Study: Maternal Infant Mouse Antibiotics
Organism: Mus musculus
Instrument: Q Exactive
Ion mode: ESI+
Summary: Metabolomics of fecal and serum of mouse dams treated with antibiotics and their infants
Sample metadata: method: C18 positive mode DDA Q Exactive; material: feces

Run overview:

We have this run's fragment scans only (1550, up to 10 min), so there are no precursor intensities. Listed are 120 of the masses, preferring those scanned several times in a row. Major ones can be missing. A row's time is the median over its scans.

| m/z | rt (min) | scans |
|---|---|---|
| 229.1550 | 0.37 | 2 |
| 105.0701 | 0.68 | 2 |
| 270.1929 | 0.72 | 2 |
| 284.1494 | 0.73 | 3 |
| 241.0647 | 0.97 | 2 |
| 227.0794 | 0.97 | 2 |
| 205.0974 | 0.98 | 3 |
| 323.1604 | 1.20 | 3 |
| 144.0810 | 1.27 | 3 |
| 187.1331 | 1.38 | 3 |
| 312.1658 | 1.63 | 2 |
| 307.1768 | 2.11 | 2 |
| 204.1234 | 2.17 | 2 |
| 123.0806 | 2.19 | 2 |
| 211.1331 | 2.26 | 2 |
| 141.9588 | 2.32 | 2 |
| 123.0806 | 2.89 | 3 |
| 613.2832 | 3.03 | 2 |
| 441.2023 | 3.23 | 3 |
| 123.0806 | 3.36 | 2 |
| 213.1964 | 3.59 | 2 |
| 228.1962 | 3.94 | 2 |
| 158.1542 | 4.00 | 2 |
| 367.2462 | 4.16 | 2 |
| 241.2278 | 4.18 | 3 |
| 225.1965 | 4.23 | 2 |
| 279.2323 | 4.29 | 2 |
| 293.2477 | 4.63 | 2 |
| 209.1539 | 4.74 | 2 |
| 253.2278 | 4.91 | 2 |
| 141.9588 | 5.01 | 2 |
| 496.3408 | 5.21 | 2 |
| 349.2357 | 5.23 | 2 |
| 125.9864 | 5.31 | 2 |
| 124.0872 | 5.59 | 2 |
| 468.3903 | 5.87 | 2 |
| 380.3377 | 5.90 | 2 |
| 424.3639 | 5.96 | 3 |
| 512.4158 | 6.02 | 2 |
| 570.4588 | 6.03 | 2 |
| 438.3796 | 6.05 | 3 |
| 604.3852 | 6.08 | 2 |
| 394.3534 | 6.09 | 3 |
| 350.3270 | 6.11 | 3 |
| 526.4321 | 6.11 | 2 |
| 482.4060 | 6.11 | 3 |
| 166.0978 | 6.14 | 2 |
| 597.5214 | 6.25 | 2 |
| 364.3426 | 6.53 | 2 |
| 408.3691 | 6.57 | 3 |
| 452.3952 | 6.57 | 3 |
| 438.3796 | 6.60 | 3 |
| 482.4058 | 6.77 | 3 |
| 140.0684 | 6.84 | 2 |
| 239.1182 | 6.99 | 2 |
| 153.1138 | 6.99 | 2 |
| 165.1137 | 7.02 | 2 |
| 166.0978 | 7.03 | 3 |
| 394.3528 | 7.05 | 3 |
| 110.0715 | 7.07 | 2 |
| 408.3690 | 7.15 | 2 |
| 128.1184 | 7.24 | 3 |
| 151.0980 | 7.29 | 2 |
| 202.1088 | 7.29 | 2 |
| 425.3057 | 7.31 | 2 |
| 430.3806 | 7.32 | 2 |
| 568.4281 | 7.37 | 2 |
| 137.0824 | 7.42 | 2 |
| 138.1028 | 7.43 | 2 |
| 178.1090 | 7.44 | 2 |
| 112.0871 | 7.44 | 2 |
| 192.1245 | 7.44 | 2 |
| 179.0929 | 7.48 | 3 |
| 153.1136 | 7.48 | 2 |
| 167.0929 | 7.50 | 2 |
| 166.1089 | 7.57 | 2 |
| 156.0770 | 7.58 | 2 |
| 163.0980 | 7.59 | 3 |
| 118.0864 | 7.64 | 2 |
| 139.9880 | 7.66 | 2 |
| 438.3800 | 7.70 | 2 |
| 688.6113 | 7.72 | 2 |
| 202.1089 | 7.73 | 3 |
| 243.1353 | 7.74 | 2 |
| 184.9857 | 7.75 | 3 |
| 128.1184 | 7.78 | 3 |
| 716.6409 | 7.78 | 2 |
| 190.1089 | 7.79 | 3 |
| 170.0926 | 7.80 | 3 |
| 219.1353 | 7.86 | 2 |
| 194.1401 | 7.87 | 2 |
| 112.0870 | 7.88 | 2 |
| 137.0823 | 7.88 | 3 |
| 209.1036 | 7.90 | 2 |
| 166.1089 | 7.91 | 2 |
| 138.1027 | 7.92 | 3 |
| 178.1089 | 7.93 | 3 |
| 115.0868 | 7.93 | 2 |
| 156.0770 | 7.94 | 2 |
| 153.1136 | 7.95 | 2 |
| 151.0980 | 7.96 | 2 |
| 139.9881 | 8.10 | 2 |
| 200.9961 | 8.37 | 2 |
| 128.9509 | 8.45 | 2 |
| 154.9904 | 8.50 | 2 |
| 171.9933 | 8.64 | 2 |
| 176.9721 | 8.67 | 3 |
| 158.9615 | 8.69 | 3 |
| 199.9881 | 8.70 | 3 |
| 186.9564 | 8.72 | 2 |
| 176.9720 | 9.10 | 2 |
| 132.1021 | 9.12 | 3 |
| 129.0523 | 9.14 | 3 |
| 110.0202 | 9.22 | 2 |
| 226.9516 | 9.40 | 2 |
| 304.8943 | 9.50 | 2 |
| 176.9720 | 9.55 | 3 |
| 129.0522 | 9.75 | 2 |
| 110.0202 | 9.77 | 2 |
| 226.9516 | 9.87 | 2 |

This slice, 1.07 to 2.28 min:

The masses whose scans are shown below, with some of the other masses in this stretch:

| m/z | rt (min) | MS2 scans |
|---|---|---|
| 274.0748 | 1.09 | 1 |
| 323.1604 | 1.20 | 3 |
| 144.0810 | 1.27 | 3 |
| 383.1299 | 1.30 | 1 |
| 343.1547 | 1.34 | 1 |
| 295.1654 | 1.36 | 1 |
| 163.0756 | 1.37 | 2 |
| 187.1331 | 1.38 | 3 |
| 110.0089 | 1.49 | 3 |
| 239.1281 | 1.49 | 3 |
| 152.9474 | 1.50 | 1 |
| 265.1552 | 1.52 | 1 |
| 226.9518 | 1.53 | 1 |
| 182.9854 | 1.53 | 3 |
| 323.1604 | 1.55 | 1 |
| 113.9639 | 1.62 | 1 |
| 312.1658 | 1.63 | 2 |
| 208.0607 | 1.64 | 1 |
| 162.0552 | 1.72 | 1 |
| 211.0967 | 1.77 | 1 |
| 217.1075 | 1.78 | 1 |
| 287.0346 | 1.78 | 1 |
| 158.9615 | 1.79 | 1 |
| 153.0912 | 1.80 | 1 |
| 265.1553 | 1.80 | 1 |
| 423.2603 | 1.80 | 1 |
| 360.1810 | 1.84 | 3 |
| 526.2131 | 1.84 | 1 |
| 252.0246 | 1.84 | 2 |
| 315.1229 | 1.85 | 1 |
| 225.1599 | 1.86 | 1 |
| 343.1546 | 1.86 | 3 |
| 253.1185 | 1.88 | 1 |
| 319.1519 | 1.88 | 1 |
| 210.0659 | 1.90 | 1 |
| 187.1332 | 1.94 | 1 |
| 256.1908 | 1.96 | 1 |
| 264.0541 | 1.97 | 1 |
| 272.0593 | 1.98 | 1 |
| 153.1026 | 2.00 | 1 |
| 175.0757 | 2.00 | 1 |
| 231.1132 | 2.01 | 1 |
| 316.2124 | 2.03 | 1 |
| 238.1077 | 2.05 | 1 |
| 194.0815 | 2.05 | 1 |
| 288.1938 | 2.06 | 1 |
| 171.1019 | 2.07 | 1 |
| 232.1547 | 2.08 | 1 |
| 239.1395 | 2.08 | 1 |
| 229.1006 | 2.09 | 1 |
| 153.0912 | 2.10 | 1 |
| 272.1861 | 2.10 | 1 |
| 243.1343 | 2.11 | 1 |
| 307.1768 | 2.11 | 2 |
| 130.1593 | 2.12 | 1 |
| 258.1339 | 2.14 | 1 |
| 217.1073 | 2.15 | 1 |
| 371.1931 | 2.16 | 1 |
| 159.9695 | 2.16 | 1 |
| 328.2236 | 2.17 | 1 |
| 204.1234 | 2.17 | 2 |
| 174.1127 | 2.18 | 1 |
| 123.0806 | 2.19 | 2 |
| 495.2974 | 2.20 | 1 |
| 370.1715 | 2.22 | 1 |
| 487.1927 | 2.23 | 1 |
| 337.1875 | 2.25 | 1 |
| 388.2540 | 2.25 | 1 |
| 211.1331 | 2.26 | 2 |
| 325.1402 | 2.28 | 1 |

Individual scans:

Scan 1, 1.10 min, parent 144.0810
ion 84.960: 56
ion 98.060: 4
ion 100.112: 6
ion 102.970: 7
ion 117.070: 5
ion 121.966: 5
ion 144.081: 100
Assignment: Best ion formula, uncertain: C10H10N+. May be an in-source fragment.

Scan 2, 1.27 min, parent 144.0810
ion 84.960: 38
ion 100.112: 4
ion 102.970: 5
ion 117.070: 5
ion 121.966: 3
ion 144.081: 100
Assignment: Best ion formula, uncertain: C10H10N+.

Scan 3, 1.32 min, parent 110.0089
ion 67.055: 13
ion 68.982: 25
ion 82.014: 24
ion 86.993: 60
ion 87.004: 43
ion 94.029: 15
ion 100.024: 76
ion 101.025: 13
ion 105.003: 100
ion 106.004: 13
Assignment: Probably not a sample metabolite as such: magnesium adduct ion, MgC3H4NO2+. Confidence 0.52.

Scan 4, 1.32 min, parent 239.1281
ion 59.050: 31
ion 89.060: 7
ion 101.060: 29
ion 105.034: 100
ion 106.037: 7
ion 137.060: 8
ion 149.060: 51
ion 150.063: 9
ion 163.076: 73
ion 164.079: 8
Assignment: C13H19O4+; most likely C13H18O4 as [M+H]+. No structure assigned. Confidence 0.71.
Assigned peaks: 59.050 C3H7O+; 89.060 C4H9O2+; 101.060 C5H9O2+; 105.034 C7H5O+; 137.060 C8H9O2+; 149.060 C9H9O2+ (C4H10O2 lost); 163.076 C10H11O2+ (C3H8O2 lost)

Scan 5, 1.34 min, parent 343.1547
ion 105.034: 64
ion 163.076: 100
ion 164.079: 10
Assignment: [M+H]+ of C20H22O5; best candidate, uncertain: Di(propylene glycol) dibenzoate, CC(COCC(C)OC(=O)c1ccccc1)OC(=O)c1ccccc1. Confidence 0.61. Class: Benzene and substituted derivatives.
Assigned peaks: 105.034 C7H5O+; 163.076 C10H11O2+
Chance of each structure for C20H22O5 [M+H]+: Di(propylene glycol) dibenzoate, CC(COCC(C)OC(=O)c1ccccc1)OC(=O)c1ccccc1 0.61; 2-(2-benzoyloxypropoxy)propyl benzoate, CC(COC(=O)c1ccccc1)OCC(C)OC(=O)c1ccccc1 0.11; 3-(3-benzoyloxypropoxy)propyl benzoate, O=C(OCCCOCCCOC(=O)c1ccccc1)c1ccccc1 0.10; 2-(1-benzoyloxypropan-2-yloxy)propyl benzoate, CC(COC(=O)c1ccccc1)OC(C)COC(=O)c1ccccc1 0.09; not listed 0.09

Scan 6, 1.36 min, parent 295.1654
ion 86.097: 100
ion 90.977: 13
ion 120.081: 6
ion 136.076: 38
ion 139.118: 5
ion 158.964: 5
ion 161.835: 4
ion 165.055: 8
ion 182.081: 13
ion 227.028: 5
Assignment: [M+H]+ of C15H22N2O4; probably Ile-Tyr, CCC(C)C(N)C(=O)NC(Cc1ccc(O)cc1)C(=O)O or a near isomer. Confidence 0.73. Class: Carboxylic acids and derivatives.
Assigned peaks: 86.097 C5H12N+; 120.081 C8H10N+; 136.076 C8H10NO+; 165.055 C9H9O3+; 182.081 C9H12NO3+

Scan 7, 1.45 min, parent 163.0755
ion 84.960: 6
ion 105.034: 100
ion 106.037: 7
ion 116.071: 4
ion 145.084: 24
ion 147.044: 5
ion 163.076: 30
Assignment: C10H11O2+; most likely C10H10O2 as [M+H]+. No structure assigned. This scan alone may not settle the call. Confidence 0.91.
Assigned peaks: 105.034 C7H5O+ (C3H6O lost); 147.044 C9H7O2+ (CH4 lost); 163.076 C10H11O2+ precursor
Chance of each structure: Allyl benzoate, C=CCOC(=O)c1ccccc1 as [M+H]+ 0.19; CC(C)C(=O)c1ccc(O)c(O)c1 as [M+H-H2O]+ 0.12; 4-methylidene-3-prop-1-en-2-yloxycyclohexa-2,5-dien-1-one, C=C(C)OC1=CC(=O)C=CC1=C as [M+H]+ 0.07; not listed 0.62

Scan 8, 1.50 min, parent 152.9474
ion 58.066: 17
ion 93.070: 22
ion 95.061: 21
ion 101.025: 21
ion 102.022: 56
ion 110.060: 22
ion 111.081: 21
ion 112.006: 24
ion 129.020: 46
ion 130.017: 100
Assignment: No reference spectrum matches. No formula scored well.

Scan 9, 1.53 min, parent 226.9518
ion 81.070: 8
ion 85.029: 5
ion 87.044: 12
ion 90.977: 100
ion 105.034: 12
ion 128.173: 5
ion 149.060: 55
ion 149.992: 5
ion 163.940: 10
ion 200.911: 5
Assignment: Reads as salt cluster ion. Confidence 0.97.

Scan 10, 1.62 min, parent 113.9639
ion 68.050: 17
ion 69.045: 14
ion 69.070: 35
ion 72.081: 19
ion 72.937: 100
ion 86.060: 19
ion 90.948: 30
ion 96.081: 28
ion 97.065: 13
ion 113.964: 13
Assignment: Probably not a sample metabolite as such: iron adduct ion, FeC2H4NO+. Confidence 0.97.

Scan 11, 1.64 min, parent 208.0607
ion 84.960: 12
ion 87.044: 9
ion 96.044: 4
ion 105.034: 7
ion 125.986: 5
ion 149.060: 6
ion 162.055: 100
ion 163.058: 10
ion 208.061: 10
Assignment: C10H10NO4+; most likely C10H9NO4 as [M+H]+. No structure assigned. Confidence 0.88.
Assigned peaks: 87.044 C4H7O2+; 96.044 C5H6NO+; 105.034 C7H5O+; 149.060 C9H9O2+ (CHNO2 lost); 162.055 C9H8NO2+ (CH2O2 lost); 208.061 C10H10NO4+ precursor

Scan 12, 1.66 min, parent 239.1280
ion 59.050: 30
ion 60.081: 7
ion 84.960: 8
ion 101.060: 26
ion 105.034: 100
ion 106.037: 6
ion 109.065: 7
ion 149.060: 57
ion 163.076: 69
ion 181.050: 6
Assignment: Best ion formula, uncertain: C13H19O4+. Confidence 0.71.
Assigned peaks: 59.050 C3H7O+; 101.060 C5H9O2+; 105.034 C7H5O+; 109.065 C7H9O+; 149.060 C9H9O2+ (C4H10O2 lost); 163.076 C10H11O2+ (C3H8O2 lost); 181.050 C9H9O4+ (C4H10 lost)

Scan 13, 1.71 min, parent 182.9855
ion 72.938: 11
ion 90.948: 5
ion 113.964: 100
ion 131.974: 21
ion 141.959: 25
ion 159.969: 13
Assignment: Reads as inorganic or metal-containing ion. Confidence 0.80.

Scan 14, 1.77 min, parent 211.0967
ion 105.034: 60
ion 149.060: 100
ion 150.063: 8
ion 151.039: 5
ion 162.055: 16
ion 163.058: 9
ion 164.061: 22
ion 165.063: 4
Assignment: [M+H]+ of C11H14O4; best candidate, uncertain: 2-(2-Hydroxyethoxy)ethyl benzoate, O=C(OCCOCCO)c1ccccc1. Confidence 0.61. Class: Benzene and substituted derivatives. This scan alone may not settle the call.
Assigned peaks: 105.034 C7H5O+; 149.060 C9H9O2+ (C2H6O2 lost); 151.039 C8H7O3+ (C3H8O lost)
Chance of each structure for C11H14O4 [M+H]+: 2-(2-Hydroxyethoxy)ethyl benzoate, O=C(OCCOCCO)c1ccccc1 0.61; not listed 0.39

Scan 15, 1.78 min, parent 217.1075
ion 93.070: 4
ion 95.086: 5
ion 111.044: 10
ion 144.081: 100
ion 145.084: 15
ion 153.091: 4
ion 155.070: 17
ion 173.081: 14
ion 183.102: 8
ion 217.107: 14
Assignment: Ion formula C10H17O5+; adduct and structure open. This scan alone may not settle the call. Much of the strong signal is not assigned to this ion.

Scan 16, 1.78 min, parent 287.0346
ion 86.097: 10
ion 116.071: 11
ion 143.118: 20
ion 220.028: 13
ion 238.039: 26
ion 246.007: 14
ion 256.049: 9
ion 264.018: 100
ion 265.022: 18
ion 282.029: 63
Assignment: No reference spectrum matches. No formula scored well. Fragments with one fitting formula: 86.097 C5H12N+.

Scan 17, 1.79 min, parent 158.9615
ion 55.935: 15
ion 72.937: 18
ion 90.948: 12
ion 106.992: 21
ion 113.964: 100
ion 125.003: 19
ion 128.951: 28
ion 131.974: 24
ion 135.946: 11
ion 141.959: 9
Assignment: Reads as salt cluster ion. Confidence 0.80.

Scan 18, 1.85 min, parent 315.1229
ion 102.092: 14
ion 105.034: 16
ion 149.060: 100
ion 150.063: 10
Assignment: Likely Diethylene glycol dibenzoate, O=C(OCCOCCOC(=O)c1ccccc1)c1ccccc1 (C18H18O5, [M+H]+). Confidence 0.83.
Assigned peaks: 105.034 C7H5O+ benzoyl; 149.060 C9H9O2+ (piece *CCOC(=O)c1ccccc1)
Chance of each structure for C18H18O5 [M+H]+: Diethylene glycol dibenzoate, O=C(OCCOCCOC(=O)c1ccccc1)c1ccccc1 0.83; not listed 0.17

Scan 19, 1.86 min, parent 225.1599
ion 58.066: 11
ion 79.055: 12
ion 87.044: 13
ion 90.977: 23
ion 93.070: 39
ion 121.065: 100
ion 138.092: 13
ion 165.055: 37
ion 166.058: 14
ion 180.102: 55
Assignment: C12H21N2O2+; most likely C12H17NO2 as [M+NH4]+. No structure assigned. Confidence 0.82.
Assigned peaks: 58.066 C3H8N+; 79.055 C6H7+; 87.044 C4H7O2+; 93.070 C7H9+; 121.065 C8H9O+; 138.092 C8H12NO+ (C4H9NO lost); 180.102 C10H14NO2+ (C2H7N lost)

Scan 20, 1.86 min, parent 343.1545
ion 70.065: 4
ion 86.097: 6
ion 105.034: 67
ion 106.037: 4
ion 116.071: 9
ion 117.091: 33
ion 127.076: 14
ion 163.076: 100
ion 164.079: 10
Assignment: [M+H]+ of C20H22O5; best candidate, uncertain: Di(propylene glycol) dibenzoate, CC(COCC(C)OC(=O)c1ccccc1)OC(=O)c1ccccc1. Confidence 0.58. Class: Benzene and substituted derivatives.
Assigned peaks: 105.034 C7H5O+; 117.091 C6H13O2+; 127.076 C7H11O2+; 163.076 C10H11O2+
Chance of each structure for C20H22O5 [M+H]+: Di(propylene glycol) dibenzoate, CC(COCC(C)OC(=O)c1ccccc1)OC(=O)c1ccccc1 0.58; 2-(2-benzoyloxypropoxy)propyl benzoate, CC(COC(=O)c1ccccc1)OCC(C)OC(=O)c1ccccc1 0.11; 3-(3-benzoyloxypropoxy)propyl benzoate, O=C(OCCCOCCCOC(=O)c1ccccc1)c1ccccc1 0.10; 2-(1-benzoyloxypropan-2-yloxy)propyl benzoate, CC(COC(=O)c1ccccc1)OC(C)COC(=O)c1ccccc1 0.09; not listed 0.12

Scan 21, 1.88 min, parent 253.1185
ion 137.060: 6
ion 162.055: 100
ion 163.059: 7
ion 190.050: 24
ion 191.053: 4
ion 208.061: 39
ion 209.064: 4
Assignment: C12H17N2O4+; most likely C12H13NO4 as [M+NH4]+. No structure assigned. Confidence 0.83.
Assigned peaks: 137.060 C8H9O2+; 162.055 C9H8NO2+ (C3H9NO2 lost); 190.050 C10H8NO3+; 208.061 C10H10NO4+ (C2H7N lost)

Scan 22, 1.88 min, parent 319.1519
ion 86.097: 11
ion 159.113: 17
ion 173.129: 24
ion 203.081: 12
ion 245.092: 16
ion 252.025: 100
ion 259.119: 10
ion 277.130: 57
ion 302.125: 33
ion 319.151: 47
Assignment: Best ion formula, uncertain: C14H19N6O3+. This scan alone may not settle the call. Confidence 0.75.
Assigned peaks: 86.097 C5H12N+; 159.113 C7H15N2O2+; 203.081 C11H11N2O2+; 259.119 C13H15N4O2+ (CH4N2O lost); 277.130 C13H17N4O3+ (CH2N2 lost); 302.125 C14H16N5O3+ (NH3 lost); 319.151 C14H19N6O3+ precursor

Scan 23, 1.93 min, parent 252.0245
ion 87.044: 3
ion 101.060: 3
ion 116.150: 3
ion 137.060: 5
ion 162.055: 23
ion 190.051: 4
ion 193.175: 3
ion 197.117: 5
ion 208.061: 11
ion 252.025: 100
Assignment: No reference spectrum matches. No formula scored well.

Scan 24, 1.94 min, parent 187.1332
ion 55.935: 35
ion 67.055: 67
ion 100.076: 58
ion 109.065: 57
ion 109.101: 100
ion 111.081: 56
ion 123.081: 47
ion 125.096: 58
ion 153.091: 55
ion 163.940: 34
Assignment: C10H19O3+; most likely C10H18O3 as [M+H]+. No structure assigned. Confidence 0.87.
Assigned peaks: 67.055 C5H7+; 109.065 C7H9O+; 109.101 C8H13+ (C2H6O3 lost); 111.081 C7H11O+ (C3H8O2 lost); 123.081 C8H11O+; 125.096 C8H13O+ (C2H6O2 lost); 153.091 C9H13O2+
Chance of each structure for C10H18O3 [M+H]+: Epomediol, CC1(C)OC2(C)C(O)CC1CC2O 0.07; Phomopene, CC(C)(O)C1CCC(C)(O)C2OC12 0.04; COCC12CCCC(C(C)O1)C2O 0.04; not listed 0.85

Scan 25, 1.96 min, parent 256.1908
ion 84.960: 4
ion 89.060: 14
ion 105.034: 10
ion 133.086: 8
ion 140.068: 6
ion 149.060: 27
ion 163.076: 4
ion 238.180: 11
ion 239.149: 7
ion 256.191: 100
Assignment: Ion formula C14H26NO3+; adduct and structure open. This scan alone may not settle the call.

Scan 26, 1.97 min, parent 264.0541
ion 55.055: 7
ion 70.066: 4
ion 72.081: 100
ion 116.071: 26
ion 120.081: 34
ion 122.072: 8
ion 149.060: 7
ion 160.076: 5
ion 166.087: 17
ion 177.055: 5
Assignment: Best ion formula, uncertain: C9H14NO6S+. This ion alone may not settle the call. Confidence 0.89.
Assigned peaks: 55.055 C4H7+; 166.087 C9H12NO2+ (H2O4S lost)

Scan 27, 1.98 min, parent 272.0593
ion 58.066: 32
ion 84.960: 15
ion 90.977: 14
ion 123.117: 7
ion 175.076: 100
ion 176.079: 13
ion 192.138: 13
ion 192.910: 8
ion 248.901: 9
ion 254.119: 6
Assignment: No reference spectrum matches. Candidate ion formulas, none certain: C11H14NO5S+ 0.16. Fragments with one fitting formula: 58.066 C3H8N+.

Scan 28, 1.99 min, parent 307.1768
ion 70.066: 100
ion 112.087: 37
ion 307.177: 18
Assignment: Best ion formula, uncertain: C15H23N4O3+. This scan alone may not settle the call. Confidence 0.73.
Assigned peaks: 70.066 C4H8N+; 112.087 C5H10N3+; 307.177 C15H23N4O3+ precursor

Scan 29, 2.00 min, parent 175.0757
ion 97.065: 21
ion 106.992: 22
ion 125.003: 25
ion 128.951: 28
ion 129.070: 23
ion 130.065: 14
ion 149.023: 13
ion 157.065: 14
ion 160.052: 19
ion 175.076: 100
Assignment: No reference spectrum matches. No formula scored well. Neutral losses: H2O to 157.065, CH2O2 to 129.070. Fragments with one fitting formula: 130.065 C9H8N+, 129.070 C10H9+, 97.065 C6H9O+. Often a marker: 130.065 (indole methylene); isomers are possible.

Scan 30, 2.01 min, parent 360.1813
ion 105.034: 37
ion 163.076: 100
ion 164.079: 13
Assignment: [M+NH4]+ of C20H22O5; best candidate, uncertain: Di(propylene glycol) dibenzoate, CC(COCC(C)OC(=O)c1ccccc1)OC(=O)c1ccccc1. Confidence 0.63. Class: Benzene and substituted derivatives.
Assigned peaks: 105.034 C7H5O+; 163.076 C10H11O2+
Chance of each structure for C20H22O5 [M+NH4]+: Di(propylene glycol) dibenzoate, CC(COCC(C)OC(=O)c1ccccc1)OC(=O)c1ccccc1 0.63; 2-(2-benzoyloxypropoxy)propyl benzoate, CC(COC(=O)c1ccccc1)OCC(C)OC(=O)c1ccccc1 0.14; 2-(1-benzoyloxypropan-2-yloxy)propyl benzoate, CC(COC(=O)c1ccccc1)OC(C)COC(=O)c1ccccc1 0.06; 3-(3-benzoyloxypropoxy)propyl benzoate, O=C(OCCCOCCCOC(=O)c1ccccc1)c1ccccc1 0.04; not listed 0.13

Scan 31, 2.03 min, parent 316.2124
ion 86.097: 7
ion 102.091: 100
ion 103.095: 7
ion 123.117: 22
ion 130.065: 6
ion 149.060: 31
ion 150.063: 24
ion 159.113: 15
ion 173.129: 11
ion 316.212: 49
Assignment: C16H30NO5+; most likely C16H29NO5 as [M+H]+. No structure assigned. Confidence 0.85.
Assigned peaks: 86.097 C5H12N+; 102.091 C5H12NO+; 123.117 C9H15+; 130.065 C9H8N+; 149.060 C9H9O2+; 316.212 C16H30NO5+ precursor
Chance of each structure for C16H29NO5 [M+H]+: COC(=O)CCC(=O)OCCN1C(C)(C)CC(O)CC1(C)C 0.11; COC(=O)CCC(=O)OC1CC(C)(C)N(CCO)C(C)(C)C1 (in silico) 0.06; not listed 0.83

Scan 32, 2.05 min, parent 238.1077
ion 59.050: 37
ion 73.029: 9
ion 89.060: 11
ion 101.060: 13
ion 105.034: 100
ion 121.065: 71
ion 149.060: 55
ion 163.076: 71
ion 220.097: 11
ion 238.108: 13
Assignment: Likely 4-[2-(4-hydroxyphenyl)ethylamino]-4-oxobutanoic acid, O=C(O)CCC(=O)NCCc1ccc(O)cc1 (C12H15NO4, [M+H]+). Confidence 0.71. Class: Phenols.
Assigned peaks: 59.050 C3H7O+; 73.029 C3H5O2+; 89.060 C4H9O2+; 101.060 C5H9O2+; 105.034 C7H5O+; 121.065 C8H9O+ (piece *CCc1ccc(O)cc1); 149.060 C9H9O2+ (C3H7NO2 lost); 163.076 C10H11O2+ (C2H5NO2 lost); 220.097 C12H14NO3+ (H2O lost); 238.108 C12H16NO4+ precursor
Chance of each structure for C12H15NO4 [M+H]+: 4-[2-(4-hydroxyphenyl)ethylamino]-4-oxobutanoic acid, O=C(O)CCC(=O)NCCc1ccc(O)cc1 0.71; not listed 0.29

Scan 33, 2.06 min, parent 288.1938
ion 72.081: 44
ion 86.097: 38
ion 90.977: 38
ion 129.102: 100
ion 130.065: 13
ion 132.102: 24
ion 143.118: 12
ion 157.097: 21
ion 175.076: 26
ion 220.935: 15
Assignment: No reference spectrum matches. No formula scored well. Fragments with one fitting formula: 157.097 C7H13N2O2+, 143.118 C7H15N2O+, 132.102 C6H14NO2+, 129.102 C6H13N2O+, 86.097 C5H12N+, 72.081 C4H10N+. Often a marker: 86.097 (leucine or isoleucine immonium); isomers are possible.

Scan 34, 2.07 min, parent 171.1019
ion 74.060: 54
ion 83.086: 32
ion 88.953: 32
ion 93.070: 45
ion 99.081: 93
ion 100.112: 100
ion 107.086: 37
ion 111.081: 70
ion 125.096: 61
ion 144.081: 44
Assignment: C9H15O3+; most likely C9H14O3 as [M+H]+. No structure assigned. Confidence 0.88.
Assigned peaks: 83.086 C6H11+ (C3H4O3 lost); 93.070 C7H9+ (C2H6O3 lost); 99.081 C6H11O+ (C3H4O2 lost); 107.086 C8H11+ (CH2O2 + H2O lost); 111.081 C7H11O+ (C2H4O2 lost); 125.096 C8H13O+ (CH2O2 lost)

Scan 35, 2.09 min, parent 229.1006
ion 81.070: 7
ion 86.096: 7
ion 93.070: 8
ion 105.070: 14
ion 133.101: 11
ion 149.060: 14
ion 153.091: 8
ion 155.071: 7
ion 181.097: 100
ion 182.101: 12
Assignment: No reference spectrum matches. Candidate ion formulas, none certain: C10H17N2O2S+ 0.22. Neutral losses: CH4S to 181.097. Fragments with one fitting formula: 153.091 C9H13O2+, 133.101 C10H13+, 105.070 C8H9+, 93.070 C7H9+, 86.096 C5H12N+, 81.070 C6H9+.

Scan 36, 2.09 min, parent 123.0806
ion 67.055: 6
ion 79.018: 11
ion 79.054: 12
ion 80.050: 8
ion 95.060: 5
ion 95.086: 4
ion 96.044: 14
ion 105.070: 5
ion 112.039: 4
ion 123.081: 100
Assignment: C8H11O+; most likely C8H10O as [M+H]+. No structure assigned.

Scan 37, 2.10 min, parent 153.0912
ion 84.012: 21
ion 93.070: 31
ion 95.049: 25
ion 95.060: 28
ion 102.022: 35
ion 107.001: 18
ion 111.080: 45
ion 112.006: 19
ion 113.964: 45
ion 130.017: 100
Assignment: Comes out with scan 34, and together they fit one molecule, C9H14O3, as [M+H]+ there and [M+H-H2O]+ here. The ion is then C9H13O2+.

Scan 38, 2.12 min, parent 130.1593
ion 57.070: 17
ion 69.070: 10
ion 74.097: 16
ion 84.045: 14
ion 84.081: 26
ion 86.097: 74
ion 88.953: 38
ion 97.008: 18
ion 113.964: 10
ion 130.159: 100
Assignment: Best ion formula, uncertain: C8H20N+. This scan alone may not settle the call.

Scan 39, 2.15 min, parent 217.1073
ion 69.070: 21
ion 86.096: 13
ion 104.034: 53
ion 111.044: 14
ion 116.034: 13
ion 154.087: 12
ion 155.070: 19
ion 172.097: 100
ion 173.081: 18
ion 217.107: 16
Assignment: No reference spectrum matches. No formula scored well. Fragments with one fitting formula: 173.081 C8H13O4+, 172.097 C8H14NO3+, 155.070 C8H11O3+, 154.087 C8H12NO2+, 111.044 C6H7O2+, 86.096 C5H12N+, 69.070 C5H9+.

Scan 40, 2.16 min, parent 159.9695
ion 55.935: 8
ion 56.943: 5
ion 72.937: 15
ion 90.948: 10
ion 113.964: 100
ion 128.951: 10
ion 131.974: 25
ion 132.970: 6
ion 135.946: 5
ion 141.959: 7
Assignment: Reads as inorganic or metal-containing ion. Confidence 0.80.

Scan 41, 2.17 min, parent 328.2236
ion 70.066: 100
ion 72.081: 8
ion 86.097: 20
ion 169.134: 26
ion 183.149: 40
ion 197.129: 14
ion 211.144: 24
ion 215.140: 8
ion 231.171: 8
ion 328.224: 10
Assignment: C16H30N3O4+; most likely C16H29N3O4 as [M+H]+. No structure assigned. Confidence 0.95.
Assigned peaks: 70.066 C4H8N+; 72.081 C4H10N+; 86.097 C5H12N+; 169.134 C9H17N2O+; 183.149 C10H19N2O+; 197.129 C10H17N2O2+; 211.144 C11H19N2O2+; 215.140 C10H19N2O3+; 231.171 C11H23N2O3+ (C5H7NO lost); 328.224 C16H30N3O4+ precursor
Chance of each structure for C16H29N3O4 [M+H]+: Ile-Pro-Val, CCC(C)C(N)C(=O)N1CCCC1C(=O)NC(C(=O)O)C(C)C 0.28; Leu-Pro-Val, CC(C)CC(N)C(=O)N1CCCC1C(=O)NC(C(=O)O)C(C)C 0.10; CCC(C)C(NC(=O)C1CCCN1C(=O)C(N)C(C)C)C(=O)O 0.03; not listed 0.59

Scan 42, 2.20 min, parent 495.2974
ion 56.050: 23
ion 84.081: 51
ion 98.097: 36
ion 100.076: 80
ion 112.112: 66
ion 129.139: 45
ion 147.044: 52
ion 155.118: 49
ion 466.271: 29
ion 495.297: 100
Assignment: Tentatively O=C1CC(c2ccc(O)cc2)NCCCNCCCCN(C(=O)C=Cc2ccc(O)cc2)CCCN1 or a related isomer (C28H38N4O4, [M+H]+). Confidence 0.52.
Assigned peaks: 56.050 C3H6N+; 84.081 C5H10N+; 98.097 C6H12N+; 100.076 C5H10NO+; 112.112 C7H14N+; 129.139 C7H17N2+; 147.044 C9H7O2+; 155.118 C8H15N2O+; 466.271 C27H36N3O4+ (CH3N lost); 495.297 C28H39N4O4+ precursor
Chance of each structure for C28H38N4O4 [M+H]+: O=C1CC(c2ccc(O)cc2)NCCCNCCCCN(C(=O)C=Cc2ccc(O)cc2)CCCN1 0.40; not listed 0.60

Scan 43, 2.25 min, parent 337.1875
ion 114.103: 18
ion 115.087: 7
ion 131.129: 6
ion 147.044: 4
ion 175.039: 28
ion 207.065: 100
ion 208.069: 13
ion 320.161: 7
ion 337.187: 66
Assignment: [M+H]+ of C16H24N4O4; best candidate, uncertain: Sinapoylagmatine, COc1cc(C=CC(=O)NCCCCN=C(N)N)cc(OC)c1O. Confidence 0.64. Class: Cinnamic acids and derivatives.
Assigned peaks: 114.103 C5H12N3+; 115.087 C5H11N2O+; 131.129 C5H15N4+; 147.044 C9H7O2+; 175.039 C10H7O3+; 207.065 C11H11O4+; 320.161 C16H22N3O4+ (NH3 lost); 337.187 C16H25N4O4+ precursor
Chance of each structure for C16H24N4O4 [M+H]+: Sinapoylagmatine, COc1cc(C=CC(=O)NCCCCN=C(N)N)cc(OC)c1O 0.64; not listed 0.36

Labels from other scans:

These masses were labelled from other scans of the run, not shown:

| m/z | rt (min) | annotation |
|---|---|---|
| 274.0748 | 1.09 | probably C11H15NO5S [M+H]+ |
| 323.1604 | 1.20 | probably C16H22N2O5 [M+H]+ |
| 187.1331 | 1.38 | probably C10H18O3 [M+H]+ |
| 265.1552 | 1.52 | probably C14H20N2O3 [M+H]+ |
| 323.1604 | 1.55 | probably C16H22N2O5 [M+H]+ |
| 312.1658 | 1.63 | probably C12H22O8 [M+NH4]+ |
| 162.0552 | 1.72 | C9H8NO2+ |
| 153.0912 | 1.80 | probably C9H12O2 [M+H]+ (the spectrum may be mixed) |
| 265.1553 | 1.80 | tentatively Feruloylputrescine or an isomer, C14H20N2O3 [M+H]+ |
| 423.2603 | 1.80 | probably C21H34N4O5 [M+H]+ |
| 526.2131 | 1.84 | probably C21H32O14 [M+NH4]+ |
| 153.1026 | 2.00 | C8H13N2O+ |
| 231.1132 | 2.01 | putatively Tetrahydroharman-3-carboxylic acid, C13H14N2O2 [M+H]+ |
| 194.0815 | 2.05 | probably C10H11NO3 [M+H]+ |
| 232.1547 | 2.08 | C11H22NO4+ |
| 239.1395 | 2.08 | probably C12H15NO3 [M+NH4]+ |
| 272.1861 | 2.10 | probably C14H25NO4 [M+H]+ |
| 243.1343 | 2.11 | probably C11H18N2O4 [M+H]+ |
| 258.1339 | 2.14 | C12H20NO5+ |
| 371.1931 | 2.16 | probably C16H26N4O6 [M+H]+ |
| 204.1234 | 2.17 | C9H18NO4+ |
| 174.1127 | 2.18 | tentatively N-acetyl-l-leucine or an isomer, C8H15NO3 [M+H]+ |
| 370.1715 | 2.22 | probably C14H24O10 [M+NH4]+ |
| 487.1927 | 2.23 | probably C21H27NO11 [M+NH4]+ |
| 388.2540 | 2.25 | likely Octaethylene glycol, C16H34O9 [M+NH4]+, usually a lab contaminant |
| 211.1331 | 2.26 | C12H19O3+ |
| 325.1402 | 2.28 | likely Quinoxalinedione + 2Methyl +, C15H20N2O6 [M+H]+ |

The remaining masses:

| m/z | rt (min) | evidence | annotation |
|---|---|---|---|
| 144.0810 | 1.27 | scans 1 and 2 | tentatively C10H10N+ |
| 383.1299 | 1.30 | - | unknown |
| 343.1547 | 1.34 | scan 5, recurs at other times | tentatively Di(propylene glycol) dibenzoate, C20H22O5 [M+H]+, usually a lab contaminant (perhaps background, or a peak's tail) |
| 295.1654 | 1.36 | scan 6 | likely Ile-Tyr or an isomer, C15H22N2O4 [M+H]+ |
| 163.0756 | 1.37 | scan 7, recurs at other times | probably C10H10O2 [M+H]+ (perhaps background, or a peak's tail) |
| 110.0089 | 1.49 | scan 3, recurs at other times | probably a magnesium adduct ion (perhaps background, or a peak's tail) |
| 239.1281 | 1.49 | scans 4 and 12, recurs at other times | probably C13H18O4 [M+H]+ (perhaps background, or a peak's tail) |
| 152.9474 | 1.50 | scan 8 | unknown |
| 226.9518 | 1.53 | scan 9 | probably a salt cluster ion |
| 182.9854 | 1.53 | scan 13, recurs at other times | probably an inorganic or metal-containing ion (perhaps background, or a peak's tail) |
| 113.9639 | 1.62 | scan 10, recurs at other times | probably an iron adduct ion (perhaps background, or a peak's tail) |
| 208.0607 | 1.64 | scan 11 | probably C10H9NO4 [M+H]+ |
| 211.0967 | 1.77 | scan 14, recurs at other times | tentatively 2-(2-Hydroxyethoxy)ethyl benzoate, C11H14O4 [M+H]+, usually a lab contaminant (perhaps background, or a peak's tail) |
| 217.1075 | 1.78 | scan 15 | probably C10H17O5+ (the spectrum may be mixed) |
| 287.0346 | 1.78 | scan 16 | unknown |
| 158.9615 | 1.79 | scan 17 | probably a salt cluster ion |
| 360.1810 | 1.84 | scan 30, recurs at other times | tentatively Di(propylene glycol) dibenzoate, C20H22O5 [M+NH4]+, usually a lab contaminant (perhaps background, or a peak's tail) |
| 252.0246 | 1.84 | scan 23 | unknown |
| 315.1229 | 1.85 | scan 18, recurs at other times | likely Diethylene glycol dibenzoate, C18H18O5 [M+H]+, usually a lab contaminant (perhaps background, or a peak's tail) |
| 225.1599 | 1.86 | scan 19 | probably C12H17NO2 [M+NH4]+ |
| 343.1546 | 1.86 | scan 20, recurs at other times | tentatively Di(propylene glycol) dibenzoate, C20H22O5 [M+H]+, usually a lab contaminant (perhaps background, or a peak's tail) |
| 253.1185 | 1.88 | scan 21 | probably C12H13NO4 [M+NH4]+ |
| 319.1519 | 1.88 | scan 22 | tentatively C14H19N6O3+ |
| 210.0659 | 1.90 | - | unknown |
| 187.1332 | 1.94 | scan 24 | probably C10H18O3 [M+H]+ |
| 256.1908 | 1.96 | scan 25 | probably C14H26NO3+ |
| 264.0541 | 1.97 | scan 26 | tentatively C9H14NO6S+ |
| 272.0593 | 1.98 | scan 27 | unknown |
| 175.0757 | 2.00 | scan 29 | unknown |
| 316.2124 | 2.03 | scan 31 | probably C16H29NO5 [M+H]+ |
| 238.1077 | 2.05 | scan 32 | likely 4-[2-(4-hydroxyphenyl)ethylamino]-4-oxobutanoic acid, C12H15NO4 [M+H]+ |
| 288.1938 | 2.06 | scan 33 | unknown |
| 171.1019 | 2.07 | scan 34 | probably C9H14O3 [M+H]+ |
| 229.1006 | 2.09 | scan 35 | unknown |
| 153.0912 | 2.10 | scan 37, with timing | probably [M+H-H2O]+ of the molecule that gives 171.1019 (C9H14O3) |
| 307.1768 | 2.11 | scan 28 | tentatively C15H23N4O3+ |
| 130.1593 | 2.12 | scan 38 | tentatively C8H20N+ |
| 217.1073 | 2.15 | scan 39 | unknown |
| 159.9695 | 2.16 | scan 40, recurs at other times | probably an inorganic or metal-containing ion (perhaps background, or a peak's tail) |
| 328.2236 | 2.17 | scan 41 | probably C16H29N3O4 [M+H]+ |
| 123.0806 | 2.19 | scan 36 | probably C8H10O [M+H]+ |
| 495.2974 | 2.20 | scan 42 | tentatively O=C1CC(c2ccc(O)cc2)NCCCNCCCCN(C(=O)C=Cc2ccc(O)cc2)CCCN1 or an isomer, C28H38N4O4 [M+H]+ |
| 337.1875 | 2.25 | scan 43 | tentatively Sinapoylagmatine, C16H24N4O4 [M+H]+ |

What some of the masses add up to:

- At 2.07 min, 2 masses probably come from one molecule, C9H14O3: 171.1019 [M+H]+ and 153.0912 [M+H-H2O]+.